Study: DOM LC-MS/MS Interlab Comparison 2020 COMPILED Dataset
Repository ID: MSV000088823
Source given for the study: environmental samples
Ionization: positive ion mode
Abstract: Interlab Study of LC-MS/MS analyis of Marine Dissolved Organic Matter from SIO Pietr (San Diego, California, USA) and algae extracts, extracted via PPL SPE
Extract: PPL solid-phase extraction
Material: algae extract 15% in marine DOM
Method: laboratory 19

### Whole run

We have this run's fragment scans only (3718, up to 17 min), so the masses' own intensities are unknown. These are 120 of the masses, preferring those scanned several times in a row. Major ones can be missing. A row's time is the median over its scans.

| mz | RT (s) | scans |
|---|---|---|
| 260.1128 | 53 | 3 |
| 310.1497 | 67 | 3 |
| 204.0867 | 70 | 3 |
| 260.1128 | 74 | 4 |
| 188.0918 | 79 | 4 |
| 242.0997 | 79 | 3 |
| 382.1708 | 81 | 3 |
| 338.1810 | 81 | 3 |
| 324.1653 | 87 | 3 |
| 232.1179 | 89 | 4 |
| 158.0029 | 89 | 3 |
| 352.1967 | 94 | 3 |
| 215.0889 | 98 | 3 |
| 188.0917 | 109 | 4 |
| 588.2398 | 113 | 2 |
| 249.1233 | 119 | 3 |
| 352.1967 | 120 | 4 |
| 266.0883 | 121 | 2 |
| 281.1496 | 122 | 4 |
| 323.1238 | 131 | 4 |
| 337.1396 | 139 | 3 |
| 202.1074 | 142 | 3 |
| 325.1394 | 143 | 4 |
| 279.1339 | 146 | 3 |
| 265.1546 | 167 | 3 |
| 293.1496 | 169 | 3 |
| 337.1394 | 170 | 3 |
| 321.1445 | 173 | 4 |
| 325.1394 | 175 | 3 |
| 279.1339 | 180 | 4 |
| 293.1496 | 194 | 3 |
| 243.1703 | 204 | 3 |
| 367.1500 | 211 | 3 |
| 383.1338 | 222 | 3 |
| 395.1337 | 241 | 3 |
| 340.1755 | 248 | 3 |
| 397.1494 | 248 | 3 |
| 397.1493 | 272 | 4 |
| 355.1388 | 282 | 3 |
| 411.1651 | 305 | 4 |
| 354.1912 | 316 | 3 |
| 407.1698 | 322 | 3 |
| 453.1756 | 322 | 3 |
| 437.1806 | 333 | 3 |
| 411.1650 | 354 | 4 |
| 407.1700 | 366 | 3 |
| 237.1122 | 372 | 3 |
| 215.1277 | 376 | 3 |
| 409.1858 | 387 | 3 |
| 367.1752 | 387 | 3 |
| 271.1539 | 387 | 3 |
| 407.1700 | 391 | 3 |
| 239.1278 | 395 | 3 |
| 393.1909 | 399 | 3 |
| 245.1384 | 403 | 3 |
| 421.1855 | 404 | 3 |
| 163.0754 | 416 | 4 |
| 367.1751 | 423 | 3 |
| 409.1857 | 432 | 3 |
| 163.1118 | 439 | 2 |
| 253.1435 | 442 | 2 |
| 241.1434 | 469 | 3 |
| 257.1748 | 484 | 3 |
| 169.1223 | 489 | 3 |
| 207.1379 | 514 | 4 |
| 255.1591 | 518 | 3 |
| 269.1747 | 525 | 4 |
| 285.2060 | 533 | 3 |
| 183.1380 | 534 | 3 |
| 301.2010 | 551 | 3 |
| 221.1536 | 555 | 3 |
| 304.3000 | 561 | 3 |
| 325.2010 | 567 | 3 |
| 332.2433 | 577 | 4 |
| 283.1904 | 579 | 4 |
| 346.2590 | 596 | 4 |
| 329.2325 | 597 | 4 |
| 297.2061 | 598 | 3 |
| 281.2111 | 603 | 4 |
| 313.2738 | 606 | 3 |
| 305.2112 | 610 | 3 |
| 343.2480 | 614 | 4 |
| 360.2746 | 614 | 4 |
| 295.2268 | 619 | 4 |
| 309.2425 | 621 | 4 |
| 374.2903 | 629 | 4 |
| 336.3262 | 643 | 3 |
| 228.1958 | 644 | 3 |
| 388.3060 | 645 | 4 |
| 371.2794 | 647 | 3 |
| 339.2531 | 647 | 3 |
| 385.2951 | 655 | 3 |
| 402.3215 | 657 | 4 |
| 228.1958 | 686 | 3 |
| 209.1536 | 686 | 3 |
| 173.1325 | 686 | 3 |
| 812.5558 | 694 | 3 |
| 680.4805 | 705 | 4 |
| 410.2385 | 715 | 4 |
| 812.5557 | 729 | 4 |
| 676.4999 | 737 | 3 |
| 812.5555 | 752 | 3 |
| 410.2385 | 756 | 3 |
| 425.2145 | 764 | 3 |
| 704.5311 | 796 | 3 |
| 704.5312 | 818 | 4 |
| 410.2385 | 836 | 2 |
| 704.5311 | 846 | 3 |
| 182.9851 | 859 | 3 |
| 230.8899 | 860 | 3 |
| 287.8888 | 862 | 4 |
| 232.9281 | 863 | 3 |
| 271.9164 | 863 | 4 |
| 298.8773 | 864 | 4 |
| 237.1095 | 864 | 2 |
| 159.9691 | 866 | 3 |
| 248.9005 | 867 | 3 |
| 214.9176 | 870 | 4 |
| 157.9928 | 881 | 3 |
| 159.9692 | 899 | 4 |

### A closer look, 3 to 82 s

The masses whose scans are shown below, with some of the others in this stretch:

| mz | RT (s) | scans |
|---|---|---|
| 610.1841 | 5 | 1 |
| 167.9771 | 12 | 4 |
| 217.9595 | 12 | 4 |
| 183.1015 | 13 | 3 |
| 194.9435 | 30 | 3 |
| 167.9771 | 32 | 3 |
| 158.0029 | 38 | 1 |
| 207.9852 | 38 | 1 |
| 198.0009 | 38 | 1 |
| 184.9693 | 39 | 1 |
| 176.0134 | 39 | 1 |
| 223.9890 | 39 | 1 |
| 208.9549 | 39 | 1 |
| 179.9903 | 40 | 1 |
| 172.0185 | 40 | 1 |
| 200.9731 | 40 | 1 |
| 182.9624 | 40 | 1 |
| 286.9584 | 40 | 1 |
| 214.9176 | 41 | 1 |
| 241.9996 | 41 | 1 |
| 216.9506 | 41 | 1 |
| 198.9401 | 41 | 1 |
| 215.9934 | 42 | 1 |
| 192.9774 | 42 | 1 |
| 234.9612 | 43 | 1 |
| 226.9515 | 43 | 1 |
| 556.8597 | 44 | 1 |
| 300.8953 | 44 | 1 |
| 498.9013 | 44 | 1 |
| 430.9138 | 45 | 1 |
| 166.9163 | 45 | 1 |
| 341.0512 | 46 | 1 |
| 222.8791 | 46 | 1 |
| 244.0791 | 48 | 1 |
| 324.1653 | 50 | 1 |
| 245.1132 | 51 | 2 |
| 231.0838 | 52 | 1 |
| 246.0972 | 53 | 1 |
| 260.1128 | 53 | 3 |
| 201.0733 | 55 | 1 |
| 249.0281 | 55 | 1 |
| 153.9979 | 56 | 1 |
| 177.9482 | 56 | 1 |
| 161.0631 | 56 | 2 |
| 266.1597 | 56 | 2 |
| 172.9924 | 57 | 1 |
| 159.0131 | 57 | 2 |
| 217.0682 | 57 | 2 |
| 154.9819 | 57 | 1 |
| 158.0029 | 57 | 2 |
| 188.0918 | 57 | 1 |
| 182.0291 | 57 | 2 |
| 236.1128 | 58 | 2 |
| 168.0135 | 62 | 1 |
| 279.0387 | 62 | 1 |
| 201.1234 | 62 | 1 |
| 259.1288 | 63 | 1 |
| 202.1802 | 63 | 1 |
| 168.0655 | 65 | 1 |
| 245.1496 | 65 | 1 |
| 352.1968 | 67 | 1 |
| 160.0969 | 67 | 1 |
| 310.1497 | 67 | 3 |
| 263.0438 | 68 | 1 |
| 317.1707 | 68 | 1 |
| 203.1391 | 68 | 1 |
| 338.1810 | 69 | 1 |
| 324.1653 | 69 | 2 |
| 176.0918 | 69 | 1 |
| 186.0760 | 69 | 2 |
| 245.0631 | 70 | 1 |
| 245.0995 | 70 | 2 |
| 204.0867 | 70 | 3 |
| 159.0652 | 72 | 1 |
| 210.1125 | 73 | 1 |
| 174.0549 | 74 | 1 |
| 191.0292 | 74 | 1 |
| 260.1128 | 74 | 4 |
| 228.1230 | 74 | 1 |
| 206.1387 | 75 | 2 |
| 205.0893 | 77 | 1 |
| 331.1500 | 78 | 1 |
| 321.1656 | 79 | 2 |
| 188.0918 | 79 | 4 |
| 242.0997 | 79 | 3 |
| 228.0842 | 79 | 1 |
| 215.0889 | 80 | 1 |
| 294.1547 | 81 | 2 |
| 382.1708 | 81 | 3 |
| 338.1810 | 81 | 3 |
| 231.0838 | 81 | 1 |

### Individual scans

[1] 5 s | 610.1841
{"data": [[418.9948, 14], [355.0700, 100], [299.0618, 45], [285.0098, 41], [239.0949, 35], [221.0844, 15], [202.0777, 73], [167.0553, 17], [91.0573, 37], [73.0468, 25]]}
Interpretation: Reads as siloxane background ion. (p = 0.95)

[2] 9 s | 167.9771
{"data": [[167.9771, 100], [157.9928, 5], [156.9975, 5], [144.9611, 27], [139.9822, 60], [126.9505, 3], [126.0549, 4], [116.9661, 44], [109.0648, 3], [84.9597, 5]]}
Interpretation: Neutral losses: CO to 139.9822.

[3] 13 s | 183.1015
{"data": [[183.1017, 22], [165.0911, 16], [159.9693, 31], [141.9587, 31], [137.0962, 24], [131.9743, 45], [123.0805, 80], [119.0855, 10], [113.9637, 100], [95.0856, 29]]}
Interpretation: Tentative composition C10H15O3+. A better scan would help confirm this. Some main peaks are unassigned, so the spectrum may be mixed.

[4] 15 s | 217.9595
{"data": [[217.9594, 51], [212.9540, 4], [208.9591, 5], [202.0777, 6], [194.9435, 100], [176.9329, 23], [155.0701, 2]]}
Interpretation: Reads as salt cluster ion (C4H7NO3NaK2+). (p = 0.97)

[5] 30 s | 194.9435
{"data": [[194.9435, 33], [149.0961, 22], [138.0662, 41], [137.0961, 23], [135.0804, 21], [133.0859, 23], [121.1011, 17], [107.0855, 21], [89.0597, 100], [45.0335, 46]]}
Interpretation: Unknown.

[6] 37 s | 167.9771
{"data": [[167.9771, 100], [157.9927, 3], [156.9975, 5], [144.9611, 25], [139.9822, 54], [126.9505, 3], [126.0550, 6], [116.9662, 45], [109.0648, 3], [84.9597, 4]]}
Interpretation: Neutral losses: CO to 139.9822.

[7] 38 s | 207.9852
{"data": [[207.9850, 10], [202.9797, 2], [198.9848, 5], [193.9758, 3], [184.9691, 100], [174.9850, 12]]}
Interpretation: Reads as inorganic or metal-containing ion. (p = 0.80)

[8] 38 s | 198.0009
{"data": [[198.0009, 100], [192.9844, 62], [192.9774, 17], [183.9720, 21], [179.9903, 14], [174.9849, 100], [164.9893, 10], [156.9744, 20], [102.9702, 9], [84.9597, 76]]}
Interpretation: Reads as inorganic or metal-containing ion. (p = 0.80)

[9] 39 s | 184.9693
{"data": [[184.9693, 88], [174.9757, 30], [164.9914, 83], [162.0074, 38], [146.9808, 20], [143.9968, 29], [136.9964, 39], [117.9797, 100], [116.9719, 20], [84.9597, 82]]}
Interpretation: Reads as inorganic or metal-containing ion. A better scan would help confirm this. (p = 0.78)

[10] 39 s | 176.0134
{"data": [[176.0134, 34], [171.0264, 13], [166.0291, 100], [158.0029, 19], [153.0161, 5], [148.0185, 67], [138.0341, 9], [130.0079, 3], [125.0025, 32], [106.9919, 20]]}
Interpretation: Neutral losses: H2O to 158.0029, CO to 148.0185.

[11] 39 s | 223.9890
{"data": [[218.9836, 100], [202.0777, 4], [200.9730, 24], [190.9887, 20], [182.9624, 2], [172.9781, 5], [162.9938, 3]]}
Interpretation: Reads as metal adduct ion. (p = 0.58)

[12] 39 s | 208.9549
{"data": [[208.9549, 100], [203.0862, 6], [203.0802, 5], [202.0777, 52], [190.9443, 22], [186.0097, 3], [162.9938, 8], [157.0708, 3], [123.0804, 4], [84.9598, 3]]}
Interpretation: Reads as inorganic or metal-containing ion. A better scan would help confirm this. (p = 0.78)

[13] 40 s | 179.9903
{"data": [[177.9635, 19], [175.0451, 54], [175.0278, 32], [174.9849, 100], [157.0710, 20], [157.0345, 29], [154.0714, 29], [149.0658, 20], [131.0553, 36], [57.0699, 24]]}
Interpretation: Unknown.

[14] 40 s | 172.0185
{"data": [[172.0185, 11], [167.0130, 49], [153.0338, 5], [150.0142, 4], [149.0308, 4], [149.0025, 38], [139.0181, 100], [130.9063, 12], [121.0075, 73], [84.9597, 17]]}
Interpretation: Reads as calcium adduct ion (CaC7H6N3+). (p = 0.71)

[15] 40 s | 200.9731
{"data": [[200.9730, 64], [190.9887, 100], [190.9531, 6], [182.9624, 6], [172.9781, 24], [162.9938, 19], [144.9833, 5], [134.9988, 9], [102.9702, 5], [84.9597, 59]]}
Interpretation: Reads as calcium adduct ion (CaC8H3NO3+). (p = 0.93)

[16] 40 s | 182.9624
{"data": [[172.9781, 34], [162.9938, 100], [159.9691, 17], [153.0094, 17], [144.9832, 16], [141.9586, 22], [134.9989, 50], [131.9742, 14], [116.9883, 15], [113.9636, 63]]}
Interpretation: Reads as inorganic or metal-containing ion. (p = 0.80)

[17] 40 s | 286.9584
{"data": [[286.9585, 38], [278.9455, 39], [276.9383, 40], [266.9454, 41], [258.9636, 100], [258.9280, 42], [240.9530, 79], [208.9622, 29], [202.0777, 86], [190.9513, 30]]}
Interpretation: Reads as inorganic or metal-containing ion. (p = 0.80)

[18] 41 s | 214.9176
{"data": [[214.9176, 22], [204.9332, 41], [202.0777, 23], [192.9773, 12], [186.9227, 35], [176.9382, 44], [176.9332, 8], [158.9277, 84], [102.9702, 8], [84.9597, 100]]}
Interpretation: Reads as inorganic or metal-containing ion. (p = 0.80)

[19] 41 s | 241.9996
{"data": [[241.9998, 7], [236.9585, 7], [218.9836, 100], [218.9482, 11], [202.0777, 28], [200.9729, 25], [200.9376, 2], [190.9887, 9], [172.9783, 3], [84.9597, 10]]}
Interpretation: Reads as inorganic or metal-containing ion. (p = 0.80)

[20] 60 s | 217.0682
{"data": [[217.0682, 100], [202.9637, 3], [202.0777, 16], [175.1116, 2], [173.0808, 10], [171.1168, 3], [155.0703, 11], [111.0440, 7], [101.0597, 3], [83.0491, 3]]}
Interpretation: Tentative composition C7H14NaO6+. A better scan would help confirm this.

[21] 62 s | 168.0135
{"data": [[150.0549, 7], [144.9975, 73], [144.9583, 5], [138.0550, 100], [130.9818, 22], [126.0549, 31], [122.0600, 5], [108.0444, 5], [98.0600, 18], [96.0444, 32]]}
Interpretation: Reads as inorganic or metal-containing ion. A better scan would help confirm this. (p = 0.78)

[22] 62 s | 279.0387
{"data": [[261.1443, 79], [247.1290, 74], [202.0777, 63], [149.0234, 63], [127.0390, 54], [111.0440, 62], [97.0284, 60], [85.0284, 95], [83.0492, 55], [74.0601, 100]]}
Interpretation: Low-mass fragments fit 127.0390 C6H7O3+, 111.0440 C6H7O2+, 97.0284 C5H5O2+, 85.0284 C4H5O2+, 83.0492 C5H7O+, 74.0601 C3H8NO+.

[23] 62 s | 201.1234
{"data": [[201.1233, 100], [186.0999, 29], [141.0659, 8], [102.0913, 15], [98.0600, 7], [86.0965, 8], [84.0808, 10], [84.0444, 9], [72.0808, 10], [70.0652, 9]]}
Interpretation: Composition C9H17N2O3+; not identified further. (p = 0.98).
Annotated peaks:
  m/z 70.0652 C4H8N+
  m/z 72.0808 C4H10N+
  m/z 84.0444 C4H6NO+
  m/z 84.0808 C5H10N+
  m/z 86.0965 C5H12N+
  m/z 98.0600 C5H8NO+
  m/z 102.0913 C5H12NO+ (loss of C4H5NO2)
  m/z 141.0659 C6H9N2O2+ (loss of C3H8O)
  m/z 201.1233 precursor

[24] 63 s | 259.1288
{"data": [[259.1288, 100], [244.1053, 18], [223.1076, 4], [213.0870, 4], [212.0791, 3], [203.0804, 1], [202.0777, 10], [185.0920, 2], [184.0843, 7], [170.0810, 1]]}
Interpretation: C11H19N2O5+; most likely C11H18N2O5 as [M+H]+. No structure assigned. (p = 0.98).
Annotated peaks:
  m/z 170.0810 C8H12NO3+ (loss of C3H7NO2)
  m/z 184.0843 C8H12N2O3+•
  m/z 185.0920 C8H13N2O3+ (loss of C3H6O2)
  m/z 212.0791 C9H12N2O4+•
  m/z 213.0870 C9H13N2O4+ (loss of C2H6O)
  m/z 223.1076 C11H15N2O3+ (loss of 2 H2O)
  m/z 244.1053 C10H16N2O5+•
  m/z 259.1288 precursor
Possible structures for C11H18N2O5 [M+H]+ (probability):
  aplysiapalythine C, CN=C1CC(O)(CO)CC(NCC(=O)O)=C1OC (0.29)
  COC1=C(NC=C(O)CO)CC(O)(CO)CC1=N (in silico) (0.06)
  not listed (0.65)

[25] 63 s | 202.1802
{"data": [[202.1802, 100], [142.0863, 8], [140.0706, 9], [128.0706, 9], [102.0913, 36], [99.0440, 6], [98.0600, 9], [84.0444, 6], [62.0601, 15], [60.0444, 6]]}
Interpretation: C11H24NO2+; most likely C11H23NO2 as [M+H]+. No structure assigned. (p = 0.72).
Annotated peaks:
  m/z 60.0444 C2H6NO+
  m/z 62.0601 C2H8NO+
  m/z 84.0444 C4H6NO+
  m/z 98.0600 C5H8NO+
  m/z 99.0440 C5H7O2+
  m/z 102.0913 C5H12NO+
  m/z 202.1802 precursor
Possible structures for C11H23NO2 [M+H]+ (probability):
  4-Hydroxy-1-(2-hydroxyethyl)-2,2,6,6-tetramethylpiperidine, CC1(C)CC(O)CC(C)(C)N1CCO (0.13)
  not listed (0.87)

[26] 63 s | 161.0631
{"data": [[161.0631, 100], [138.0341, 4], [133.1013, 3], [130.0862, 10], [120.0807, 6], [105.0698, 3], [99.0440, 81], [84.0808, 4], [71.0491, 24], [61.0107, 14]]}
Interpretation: Tentative composition C7H13O2S+. A better scan would help confirm this. (p = 0.82).
Annotated peaks:
  m/z 61.0107 C2H5S+
  m/z 71.0491 C4H7O+ (loss of C3H6OS)
  m/z 99.0440 C5H7O2+ (loss of C2H6S)
  m/z 161.0631 precursor

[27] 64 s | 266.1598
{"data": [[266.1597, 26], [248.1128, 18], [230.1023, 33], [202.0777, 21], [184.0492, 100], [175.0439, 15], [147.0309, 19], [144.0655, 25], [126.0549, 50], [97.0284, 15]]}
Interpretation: Unassigned.

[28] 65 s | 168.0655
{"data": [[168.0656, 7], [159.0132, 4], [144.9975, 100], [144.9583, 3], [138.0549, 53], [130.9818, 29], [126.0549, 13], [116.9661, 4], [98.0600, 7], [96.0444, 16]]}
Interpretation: Tentative composition C8H10NO3+. Possibly formed in the source. Some main peaks are unassigned, so the spectrum may be mixed.

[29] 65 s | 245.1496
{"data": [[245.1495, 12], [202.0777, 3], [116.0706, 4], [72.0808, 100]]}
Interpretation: Composition C11H21N2O4+; not identified further. (p = 0.98).
Annotated peaks:
  m/z 72.0808 C4H10N+
  m/z 245.1495 precursor

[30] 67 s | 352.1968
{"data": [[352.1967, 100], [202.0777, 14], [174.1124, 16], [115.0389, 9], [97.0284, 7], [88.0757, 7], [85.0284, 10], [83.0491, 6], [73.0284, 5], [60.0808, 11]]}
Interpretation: Composition C15H30NO8+; not identified further. (p = 1.00).
Annotated peaks:
  m/z 60.0808 C3H10N+
  m/z 73.0284 C3H5O2+
  m/z 83.0491 C5H7O+
  m/z 85.0284 C4H5O2+
  m/z 88.0757 C4H10NO+
  m/z 97.0284 C5H5O2+
  m/z 115.0389 C5H7O3+
  m/z 174.1124 C8H16NO3+
  m/z 352.1967 precursor

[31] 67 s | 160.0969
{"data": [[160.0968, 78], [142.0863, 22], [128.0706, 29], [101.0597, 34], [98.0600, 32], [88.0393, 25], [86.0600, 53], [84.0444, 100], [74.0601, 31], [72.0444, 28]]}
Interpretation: Composition C7H14NO3+; not identified further. (p = 1.00).
Annotated peaks:
  m/z 72.0444 C3H6NO+ (loss of C4H8O2)
  m/z 74.0601 C3H8NO+ (loss of C4H6O2)
  m/z 84.0444 C4H6NO+ (loss of C3H8O2)
  m/z 86.0600 C4H8NO+ (loss of C3H6O2)
  m/z 88.0393 C3H6NO2+ (loss of C4H8O)
  m/z 98.0600 C5H8NO+ (loss of C2H6O2)
  m/z 101.0597 C5H9O2+ (loss of C2H5NO)
  m/z 128.0706 C6H10NO2+ (loss of CH4O)
  m/z 142.0863 C7H12NO2+ (loss of H2O)
  m/z 160.0968 precursor

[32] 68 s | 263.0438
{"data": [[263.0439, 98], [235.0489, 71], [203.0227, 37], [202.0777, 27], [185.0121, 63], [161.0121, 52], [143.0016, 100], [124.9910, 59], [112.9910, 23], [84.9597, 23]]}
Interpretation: Reads as calcium adduct ion (CaC8H15O7+). (p = 0.76)

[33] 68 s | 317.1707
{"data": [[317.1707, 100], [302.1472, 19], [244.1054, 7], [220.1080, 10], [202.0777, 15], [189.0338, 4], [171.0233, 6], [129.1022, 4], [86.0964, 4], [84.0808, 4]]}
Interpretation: C14H25N2O6+; most likely C14H24N2O6 as [M+H]+. No structure assigned. A better scan would help confirm this. (p = 0.87).
Annotated peaks:
  m/z 84.0808 C5H10N+
  m/z 86.0964 C5H12N+
  m/z 129.1022 C6H13N2O+
  m/z 244.1054 C10H16N2O5+•
  m/z 302.1472 C13H22N2O6+•
  m/z 317.1707 precursor

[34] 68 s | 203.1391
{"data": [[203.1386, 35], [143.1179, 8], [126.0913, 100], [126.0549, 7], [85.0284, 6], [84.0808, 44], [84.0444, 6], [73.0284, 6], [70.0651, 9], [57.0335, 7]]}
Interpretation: Composition C9H19N2O3+; not identified further. (p = 1.00).
Annotated peaks:
  m/z 57.0335 C3H5O+
  m/z 70.0651 C4H8N+
  m/z 73.0284 C3H5O2+
  m/z 84.0444 C4H6NO+
  m/z 84.0808 C5H10N+
  m/z 85.0284 C4H5O2+
  m/z 126.0549 C6H8NO2+
  m/z 126.0913 C7H12NO+ (loss of C2H7NO2)
  m/z 143.1179 C7H15N2O+ (loss of C2H4O2)
  m/z 203.1386 precursor

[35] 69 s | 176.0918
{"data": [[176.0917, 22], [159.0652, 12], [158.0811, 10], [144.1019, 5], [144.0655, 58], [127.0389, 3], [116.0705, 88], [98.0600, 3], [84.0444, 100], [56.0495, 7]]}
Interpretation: Tentatively dimethyl 2-aminopentanedioate, COC(=O)CCC(N)C(=O)OC (C7H13NO4, [M+H]+). (p = 0.70).
Annotated peaks:
  m/z 56.0495 C3H6N+
  m/z 84.0444 C4H6NO+ (loss of C3H8O3)
  m/z 116.0705 C5H10NO2+ (loss of C2H4O2)
  m/z 144.0655 C6H10NO3+ (loss of CH4O)
  m/z 158.0811 C7H12NO3+ (loss of H2O)
  m/z 159.0652 C7H11O4+ (loss of NH3)
  m/z 176.0917 precursor
Possible structures for C7H13NO4 [M+H]+ (probability):
  dimethyl 2-aminopentanedioate, COC(=O)CCC(N)C(=O)OC (0.70)
  not listed (0.30)

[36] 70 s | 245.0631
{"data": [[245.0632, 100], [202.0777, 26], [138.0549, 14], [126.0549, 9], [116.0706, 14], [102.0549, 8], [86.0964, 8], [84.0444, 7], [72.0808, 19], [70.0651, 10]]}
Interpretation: Low-mass fragments fit 138.0549 C7H8NO2+, 126.0549 C6H8NO2+, 102.0549 C4H8NO2+, 84.0444 C4H6NO+, 70.0651 C4H8N+.

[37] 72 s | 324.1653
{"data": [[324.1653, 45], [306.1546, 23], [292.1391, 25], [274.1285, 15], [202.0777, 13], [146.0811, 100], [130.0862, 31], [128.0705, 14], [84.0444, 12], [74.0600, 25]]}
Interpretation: Composition C13H26NO8+; not identified further. (p = 0.99).
Annotated peaks:
  m/z 74.0600 C3H8NO+
  m/z 84.0444 C4H6NO+
  m/z 128.0705 C6H10NO2+
  m/z 130.0862 C6H12NO2+
  m/z 146.0811 C6H12NO3+
  m/z 274.1285 C12H20NO6+
  m/z 292.1391 C12H22NO7+ (loss of CH4O)
  m/z 306.1546 C13H24NO7+ (loss of H2O)
  m/z 324.1653 precursor

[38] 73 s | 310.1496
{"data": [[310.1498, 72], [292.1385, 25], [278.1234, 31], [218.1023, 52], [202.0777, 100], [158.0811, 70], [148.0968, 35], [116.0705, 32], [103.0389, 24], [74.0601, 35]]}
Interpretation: C12H24NO8+; most likely C12H23NO8 as [M+H]+. No structure assigned. A better scan would help confirm this. (p = 0.86).
Annotated peaks:
  m/z 74.0601 C3H8NO+
  m/z 103.0389 C4H7O3+
  m/z 116.0705 C5H10NO2+
  m/z 148.0968 C6H14NO3+
  m/z 158.0811 C7H12NO3+
  m/z 218.1023 C9H16NO5+ (loss of C3H8O3)
  m/z 278.1234 C11H20NO7+ (loss of CH4O)
  m/z 292.1385 C12H22NO7+ (loss of H2O)
  m/z 310.1498 precursor

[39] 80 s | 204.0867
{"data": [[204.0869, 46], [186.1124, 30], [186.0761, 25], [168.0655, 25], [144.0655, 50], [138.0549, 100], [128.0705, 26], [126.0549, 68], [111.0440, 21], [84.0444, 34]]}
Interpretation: Composition C8H14NO5+; not identified further. (p = 1.00).
Annotated peaks:
  m/z 84.0444 C4H6NO+
  m/z 111.0440 C6H7O2+ (loss of C2H7NO3)
  m/z 126.0549 C6H8NO2+ (loss of C2H6O3)
  m/z 128.0705 C6H10NO2+ (loss of C2H4O3)
  m/z 138.0549 C7H8NO2+
  m/z 144.0655 C6H10NO3+ (loss of C2H4O2)
  m/z 168.0655 C8H10NO3+ (loss of 2 H2O)
  m/z 186.0761 C8H12NO4+ (loss of H2O)
  m/z 204.0869 precursor

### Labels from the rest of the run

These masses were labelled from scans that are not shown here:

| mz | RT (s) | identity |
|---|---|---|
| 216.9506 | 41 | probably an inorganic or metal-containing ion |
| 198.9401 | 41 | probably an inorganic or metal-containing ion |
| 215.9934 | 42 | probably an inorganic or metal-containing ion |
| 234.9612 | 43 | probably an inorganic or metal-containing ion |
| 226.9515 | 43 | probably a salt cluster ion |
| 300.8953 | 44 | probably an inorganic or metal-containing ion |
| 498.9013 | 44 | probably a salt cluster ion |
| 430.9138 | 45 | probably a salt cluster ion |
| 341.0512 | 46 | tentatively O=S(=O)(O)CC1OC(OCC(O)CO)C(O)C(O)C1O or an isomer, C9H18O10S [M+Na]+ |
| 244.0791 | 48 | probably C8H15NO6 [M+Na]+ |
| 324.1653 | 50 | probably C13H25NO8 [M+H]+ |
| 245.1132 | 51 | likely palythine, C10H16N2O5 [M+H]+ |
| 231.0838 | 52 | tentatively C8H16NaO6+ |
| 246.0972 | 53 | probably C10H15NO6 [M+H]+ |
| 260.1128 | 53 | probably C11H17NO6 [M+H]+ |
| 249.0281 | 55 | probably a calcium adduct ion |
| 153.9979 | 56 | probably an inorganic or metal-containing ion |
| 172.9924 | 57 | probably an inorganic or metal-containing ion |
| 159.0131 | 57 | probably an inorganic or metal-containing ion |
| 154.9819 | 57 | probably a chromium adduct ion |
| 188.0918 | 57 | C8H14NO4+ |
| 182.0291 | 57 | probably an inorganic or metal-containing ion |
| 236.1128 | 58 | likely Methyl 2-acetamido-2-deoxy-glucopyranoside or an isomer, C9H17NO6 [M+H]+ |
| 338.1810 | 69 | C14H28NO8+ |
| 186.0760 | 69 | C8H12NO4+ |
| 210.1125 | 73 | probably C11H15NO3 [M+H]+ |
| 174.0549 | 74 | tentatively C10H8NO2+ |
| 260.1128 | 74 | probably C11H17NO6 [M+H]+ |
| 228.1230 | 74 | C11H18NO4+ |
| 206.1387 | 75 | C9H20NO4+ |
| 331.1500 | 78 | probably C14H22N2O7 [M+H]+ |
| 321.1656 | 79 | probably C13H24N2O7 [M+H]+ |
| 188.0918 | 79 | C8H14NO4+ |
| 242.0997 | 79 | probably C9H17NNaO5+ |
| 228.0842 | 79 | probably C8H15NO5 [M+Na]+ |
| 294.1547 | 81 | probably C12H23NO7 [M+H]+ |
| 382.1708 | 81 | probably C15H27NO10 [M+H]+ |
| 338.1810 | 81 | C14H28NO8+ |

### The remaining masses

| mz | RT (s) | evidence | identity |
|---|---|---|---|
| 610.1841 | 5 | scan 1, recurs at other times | probably a siloxane background ion (perhaps background, or a peak's tail) |
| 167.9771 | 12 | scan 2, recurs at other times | unknown (perhaps background, or a peak's tail) |
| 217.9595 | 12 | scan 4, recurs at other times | probably a salt cluster ion (perhaps background, or a peak's tail) |
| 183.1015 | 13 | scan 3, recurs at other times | tentatively C10H15O3+ (the spectrum may be mixed) (perhaps background, or a peak's tail) |
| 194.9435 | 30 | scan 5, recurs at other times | unknown (perhaps background, or a peak's tail) |
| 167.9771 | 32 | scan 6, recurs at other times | unknown (perhaps background, or a peak's tail) |
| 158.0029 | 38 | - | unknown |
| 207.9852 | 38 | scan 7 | probably an inorganic or metal-containing ion |
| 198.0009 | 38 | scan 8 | probably an inorganic or metal-containing ion |
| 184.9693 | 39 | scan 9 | probably an inorganic or metal-containing ion |
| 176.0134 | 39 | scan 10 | unknown |
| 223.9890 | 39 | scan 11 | probably a metal adduct ion |
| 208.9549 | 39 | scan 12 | probably an inorganic or metal-containing ion |
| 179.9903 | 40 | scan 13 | unknown |
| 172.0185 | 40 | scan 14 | probably a calcium adduct ion |
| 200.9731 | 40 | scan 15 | probably a calcium adduct ion |
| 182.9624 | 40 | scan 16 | probably an inorganic or metal-containing ion |
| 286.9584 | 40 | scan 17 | probably an inorganic or metal-containing ion |
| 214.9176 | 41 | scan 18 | probably an inorganic or metal-containing ion |
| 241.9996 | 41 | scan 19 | probably an inorganic or metal-containing ion |
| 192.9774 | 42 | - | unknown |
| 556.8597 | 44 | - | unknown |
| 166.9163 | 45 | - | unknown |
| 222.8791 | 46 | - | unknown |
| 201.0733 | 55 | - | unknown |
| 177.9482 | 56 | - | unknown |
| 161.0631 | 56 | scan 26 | tentatively C7H13O2S+ |
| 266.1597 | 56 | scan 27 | unknown |
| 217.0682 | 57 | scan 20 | tentatively C7H14NaO6+ |
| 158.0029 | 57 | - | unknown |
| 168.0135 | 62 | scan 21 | probably an inorganic or metal-containing ion |
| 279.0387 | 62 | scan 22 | unknown |
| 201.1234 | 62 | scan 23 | C9H17N2O3+ |
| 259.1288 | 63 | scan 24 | probably C11H18N2O5 [M+H]+ |
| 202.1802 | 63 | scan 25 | probably C11H23NO2 [M+H]+ |
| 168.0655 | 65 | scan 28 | tentatively C8H10NO3+ (the spectrum may be mixed) |
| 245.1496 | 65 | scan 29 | C11H21N2O4+ |
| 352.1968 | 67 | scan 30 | C15H30NO8+ |
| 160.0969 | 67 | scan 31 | C7H14NO3+ |
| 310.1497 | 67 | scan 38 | probably C12H23NO8 [M+H]+ |
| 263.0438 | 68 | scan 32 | probably a calcium adduct ion |
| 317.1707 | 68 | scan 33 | probably C14H24N2O6 [M+H]+ |
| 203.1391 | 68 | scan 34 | C9H19N2O3+ |
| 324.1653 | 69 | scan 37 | C13H26NO8+ |
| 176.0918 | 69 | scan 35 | tentatively dimethyl 2-aminopentanedioate, C7H13NO4 [M+H]+ |
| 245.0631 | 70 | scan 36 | unknown |
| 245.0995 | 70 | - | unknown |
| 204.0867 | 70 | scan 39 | C8H14NO5+ |
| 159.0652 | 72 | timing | probably [M+H-NH3]+ of the molecule that gives 176.0918 (tentatively dimethyl 2-aminopentanedioate) |
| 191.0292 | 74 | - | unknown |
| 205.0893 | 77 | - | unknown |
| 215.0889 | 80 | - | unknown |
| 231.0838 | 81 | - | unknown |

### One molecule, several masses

- At 69 s, 2 masses probably come from one molecule, tentatively dimethyl 2-aminopentanedioate (C7H13NO4): 176.0918 [M+H]+ and 159.0652 [M+H-NH3]+.